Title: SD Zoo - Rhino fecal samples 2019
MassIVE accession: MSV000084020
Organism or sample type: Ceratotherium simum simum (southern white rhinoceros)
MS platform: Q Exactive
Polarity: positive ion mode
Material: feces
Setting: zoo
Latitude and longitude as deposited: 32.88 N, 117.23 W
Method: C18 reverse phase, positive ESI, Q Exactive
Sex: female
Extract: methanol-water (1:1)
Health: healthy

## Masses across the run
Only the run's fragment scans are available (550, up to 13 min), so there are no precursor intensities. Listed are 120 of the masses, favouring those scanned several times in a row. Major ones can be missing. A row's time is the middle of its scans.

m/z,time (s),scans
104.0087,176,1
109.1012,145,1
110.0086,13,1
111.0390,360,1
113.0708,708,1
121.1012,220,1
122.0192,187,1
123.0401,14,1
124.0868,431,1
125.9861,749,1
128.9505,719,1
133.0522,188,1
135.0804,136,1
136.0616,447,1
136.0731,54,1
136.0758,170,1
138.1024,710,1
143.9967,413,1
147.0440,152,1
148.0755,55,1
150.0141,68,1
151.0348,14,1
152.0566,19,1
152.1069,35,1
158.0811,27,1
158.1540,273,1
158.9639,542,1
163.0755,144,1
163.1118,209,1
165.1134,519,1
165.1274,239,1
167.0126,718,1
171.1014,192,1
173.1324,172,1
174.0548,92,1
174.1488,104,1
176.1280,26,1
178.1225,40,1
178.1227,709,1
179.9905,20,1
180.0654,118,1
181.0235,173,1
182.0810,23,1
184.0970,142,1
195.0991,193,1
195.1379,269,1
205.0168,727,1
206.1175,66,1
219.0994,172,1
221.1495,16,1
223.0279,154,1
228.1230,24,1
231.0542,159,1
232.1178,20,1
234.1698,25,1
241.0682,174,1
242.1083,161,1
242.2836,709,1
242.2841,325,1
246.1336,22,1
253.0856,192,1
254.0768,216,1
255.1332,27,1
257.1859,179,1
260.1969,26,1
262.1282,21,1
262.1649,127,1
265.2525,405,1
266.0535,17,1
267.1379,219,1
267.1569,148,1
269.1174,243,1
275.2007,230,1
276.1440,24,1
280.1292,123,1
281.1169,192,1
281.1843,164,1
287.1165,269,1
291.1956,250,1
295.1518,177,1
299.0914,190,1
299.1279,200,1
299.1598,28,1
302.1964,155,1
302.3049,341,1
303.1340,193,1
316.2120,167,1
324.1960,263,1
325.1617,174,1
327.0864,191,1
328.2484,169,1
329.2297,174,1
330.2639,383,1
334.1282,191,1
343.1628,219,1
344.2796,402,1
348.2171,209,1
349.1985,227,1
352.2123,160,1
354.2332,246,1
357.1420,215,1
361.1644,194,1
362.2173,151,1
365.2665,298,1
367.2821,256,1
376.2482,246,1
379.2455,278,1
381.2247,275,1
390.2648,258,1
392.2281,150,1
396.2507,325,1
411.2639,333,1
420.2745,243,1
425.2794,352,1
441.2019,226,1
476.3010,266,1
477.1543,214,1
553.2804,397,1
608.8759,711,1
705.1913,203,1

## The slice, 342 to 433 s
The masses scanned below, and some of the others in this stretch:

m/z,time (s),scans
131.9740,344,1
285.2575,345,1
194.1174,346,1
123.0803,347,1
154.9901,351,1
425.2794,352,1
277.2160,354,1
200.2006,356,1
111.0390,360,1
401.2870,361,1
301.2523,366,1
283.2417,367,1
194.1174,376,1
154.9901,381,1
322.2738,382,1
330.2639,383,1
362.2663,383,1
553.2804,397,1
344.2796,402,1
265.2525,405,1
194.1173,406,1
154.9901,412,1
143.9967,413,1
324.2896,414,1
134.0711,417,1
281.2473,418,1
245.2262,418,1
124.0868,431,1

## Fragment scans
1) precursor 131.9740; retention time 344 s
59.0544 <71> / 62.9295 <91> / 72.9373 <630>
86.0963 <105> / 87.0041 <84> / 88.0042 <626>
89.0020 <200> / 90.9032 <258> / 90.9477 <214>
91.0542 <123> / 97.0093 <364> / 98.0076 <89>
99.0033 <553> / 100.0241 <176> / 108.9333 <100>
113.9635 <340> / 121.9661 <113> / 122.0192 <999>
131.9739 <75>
Reads as inorganic or metal-containing ion.

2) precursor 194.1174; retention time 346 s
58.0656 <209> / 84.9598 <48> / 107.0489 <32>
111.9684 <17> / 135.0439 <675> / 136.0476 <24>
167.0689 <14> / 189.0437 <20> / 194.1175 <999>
Tentatively (4-carboxyphenyl)methyl-trimethylazanium, C[N+](C)(C)Cc1ccc(C(=O)O)cc1 (C11H16NO2, [M]+).
Chance of each structure for C11H16NO2 [M]+: (4-carboxyphenyl)methyl-trimethylazanium, C[N+](C)(C)Cc1ccc(C(=O)O)cc1: 57%; (3-carboxyphenyl)methyl-trimethylazanium, C[N+](C)(C)Cc1cccc(C(=O)O)c1: 6%; none of these: 37%
Assigned peaks: 194.1175: precursor; 135.0439: C8H7O2+ (C3H9N lost); 107.0489: C7H7O+ (C4H9NO lost); 58.0656: C3H8N+ (C8H8O2 lost)

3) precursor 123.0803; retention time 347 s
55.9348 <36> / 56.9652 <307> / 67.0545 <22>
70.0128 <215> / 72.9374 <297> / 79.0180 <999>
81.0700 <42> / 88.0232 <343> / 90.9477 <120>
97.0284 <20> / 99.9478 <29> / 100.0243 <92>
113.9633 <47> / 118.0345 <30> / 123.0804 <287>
Ion C8H11O+, likely [M+H]+ of C8H10O; structure open.

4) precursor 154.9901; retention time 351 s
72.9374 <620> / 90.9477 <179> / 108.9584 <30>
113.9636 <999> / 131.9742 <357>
Reads as inorganic or metal-containing ion.

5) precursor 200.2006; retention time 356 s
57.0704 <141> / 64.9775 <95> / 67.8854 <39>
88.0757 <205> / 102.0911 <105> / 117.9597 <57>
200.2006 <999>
[M+H]+ of C12H25NO; probably Dodecanamide, CCCCCCCCCCCC(N)=O or a near isomer.
Assigned peaks: 200.2006: precursor; 102.0911: C5H12NO+ (C7H14 lost); 88.0757: C4H10NO+ (C8H16 lost); 57.0704: C4H9+ (C8H17NO lost)

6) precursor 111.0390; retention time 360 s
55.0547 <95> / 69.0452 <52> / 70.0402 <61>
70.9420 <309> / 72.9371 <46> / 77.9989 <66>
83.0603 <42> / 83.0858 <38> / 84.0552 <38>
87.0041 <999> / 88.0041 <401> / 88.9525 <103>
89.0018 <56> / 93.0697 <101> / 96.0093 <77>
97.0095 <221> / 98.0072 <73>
Unassigned.

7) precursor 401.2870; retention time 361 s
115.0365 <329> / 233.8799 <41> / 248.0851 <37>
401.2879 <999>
Ion C20H42NaO6+, likely [M+Na]+ of C20H42O6; structure open. A better scan would help confirm this.
Assigned peaks: 401.2879: precursor; 115.0365: C3H8NaO3+

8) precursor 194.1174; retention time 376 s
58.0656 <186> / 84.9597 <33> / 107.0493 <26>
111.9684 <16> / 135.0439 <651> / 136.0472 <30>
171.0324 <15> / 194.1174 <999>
Tentatively (4-carboxyphenyl)methyl-trimethylazanium, C[N+](C)(C)Cc1ccc(C(=O)O)cc1 (C11H16NO2, [M]+).
Chance of each structure for C11H16NO2 [M]+: (4-carboxyphenyl)methyl-trimethylazanium, C[N+](C)(C)Cc1ccc(C(=O)O)cc1: 58%; (3-carboxyphenyl)methyl-trimethylazanium, C[N+](C)(C)Cc1cccc(C(=O)O)c1: 6%; none of these: 36%
Assigned peaks: 194.1174: precursor; 135.0439: C8H7O2+ (C3H9N lost); 107.0493: C7H7O+ (C4H9NO lost); 58.0656: C3H8N+ (C8H8O2 lost)

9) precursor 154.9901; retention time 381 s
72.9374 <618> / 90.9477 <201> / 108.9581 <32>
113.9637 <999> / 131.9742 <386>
Reads as inorganic or metal-containing ion.

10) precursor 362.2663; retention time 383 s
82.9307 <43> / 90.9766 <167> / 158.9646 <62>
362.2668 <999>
Ion formula C20H37NNaO3+; adduct and structure open. Another ion of the same compound would help confirm this.

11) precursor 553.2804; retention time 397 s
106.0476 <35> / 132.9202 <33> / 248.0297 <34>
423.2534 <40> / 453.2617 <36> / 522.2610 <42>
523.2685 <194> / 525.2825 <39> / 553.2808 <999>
Tentative formulas, best first: C27H46NaO8S+, score 0.23.

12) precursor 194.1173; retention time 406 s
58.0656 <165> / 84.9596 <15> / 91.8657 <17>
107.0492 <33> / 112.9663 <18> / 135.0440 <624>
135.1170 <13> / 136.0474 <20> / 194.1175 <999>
Tentatively (4-carboxyphenyl)methyl-trimethylazanium, C[N+](C)(C)Cc1ccc(C(=O)O)cc1 (C11H16NO2, [M]+).
Chance of each structure for C11H16NO2 [M]+: (4-carboxyphenyl)methyl-trimethylazanium, C[N+](C)(C)Cc1ccc(C(=O)O)cc1: 57%; (3-carboxyphenyl)methyl-trimethylazanium, C[N+](C)(C)Cc1cccc(C(=O)O)c1: 6%; none of these: 37%
Assigned peaks: 194.1175: precursor; 135.0440: C8H7O2+ (C3H9N lost); 107.0492: C7H7O+ (C4H9NO lost); 58.0656: C3H8N+ (C8H8O2 lost)

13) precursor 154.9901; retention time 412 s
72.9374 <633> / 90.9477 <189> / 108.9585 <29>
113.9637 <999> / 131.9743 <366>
Reads as inorganic or metal-containing ion.

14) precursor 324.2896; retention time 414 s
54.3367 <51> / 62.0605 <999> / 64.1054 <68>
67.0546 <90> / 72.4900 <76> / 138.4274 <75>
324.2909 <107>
Likely the lipid NAE 18:2 (C20H37NO2, [M+H]+).
Assigned peaks: 324.2909: precursor; 67.0546: C5H7+; 62.0605: C2H8NO+

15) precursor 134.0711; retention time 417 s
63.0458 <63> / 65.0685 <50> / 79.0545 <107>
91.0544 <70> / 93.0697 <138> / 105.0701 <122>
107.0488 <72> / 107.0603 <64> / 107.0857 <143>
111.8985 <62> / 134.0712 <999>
Ion C7H8N3+, likely [M+H]+ of C7H7N3; structure open.

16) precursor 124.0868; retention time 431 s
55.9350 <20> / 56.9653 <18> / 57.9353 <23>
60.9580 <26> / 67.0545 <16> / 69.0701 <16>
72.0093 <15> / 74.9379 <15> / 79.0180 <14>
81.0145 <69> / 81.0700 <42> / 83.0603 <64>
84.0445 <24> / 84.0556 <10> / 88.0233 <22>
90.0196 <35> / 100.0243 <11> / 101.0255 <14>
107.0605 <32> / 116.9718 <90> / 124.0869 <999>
Ion formula C6H10N3+; adduct and structure open.

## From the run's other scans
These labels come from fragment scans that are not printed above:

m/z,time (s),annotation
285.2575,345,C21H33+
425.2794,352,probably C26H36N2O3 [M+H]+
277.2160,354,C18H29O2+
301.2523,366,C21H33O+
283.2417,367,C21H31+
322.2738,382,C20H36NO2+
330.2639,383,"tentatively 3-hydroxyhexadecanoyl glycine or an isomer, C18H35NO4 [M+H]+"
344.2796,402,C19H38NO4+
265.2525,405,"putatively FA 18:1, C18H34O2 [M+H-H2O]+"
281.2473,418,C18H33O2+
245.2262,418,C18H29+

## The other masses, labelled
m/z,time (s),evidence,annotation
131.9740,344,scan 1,probably an inorganic or metal-containing ion
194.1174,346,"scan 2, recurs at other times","tentatively (4-carboxyphenyl)methyl-trimethylazanium, C11H16NO2 [M]+, usually a lab contaminant (perhaps background, or a peak's tail)"
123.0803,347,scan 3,probably C8H10O [M+H]+
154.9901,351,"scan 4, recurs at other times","probably an inorganic or metal-containing ion (perhaps background, or a peak's tail)"
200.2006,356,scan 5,"likely Dodecanamide or an isomer, C12H25NO [M+H]+, usually a lab contaminant"
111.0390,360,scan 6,not assigned
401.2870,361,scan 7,probably C20H42O6 [M+Na]+
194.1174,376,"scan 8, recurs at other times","tentatively (4-carboxyphenyl)methyl-trimethylazanium, C11H16NO2 [M]+, usually a lab contaminant (perhaps background, or a peak's tail)"
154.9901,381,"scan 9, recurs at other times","probably an inorganic or metal-containing ion (perhaps background, or a peak's tail)"
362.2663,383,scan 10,probably C20H37NNaO3+
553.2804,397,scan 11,not assigned
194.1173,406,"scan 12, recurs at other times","tentatively (4-carboxyphenyl)methyl-trimethylazanium, C11H16NO2 [M]+, usually a lab contaminant (perhaps background, or a peak's tail)"
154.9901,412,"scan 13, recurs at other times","probably an inorganic or metal-containing ion (perhaps background, or a peak's tail)"
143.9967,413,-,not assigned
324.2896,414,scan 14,"likely NAE 18:2, C20H37NO2 [M+H]+"
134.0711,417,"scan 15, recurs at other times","probably C7H7N3 [M+H]+ (perhaps background, or a peak's tail)"
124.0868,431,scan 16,probably C6H10N3+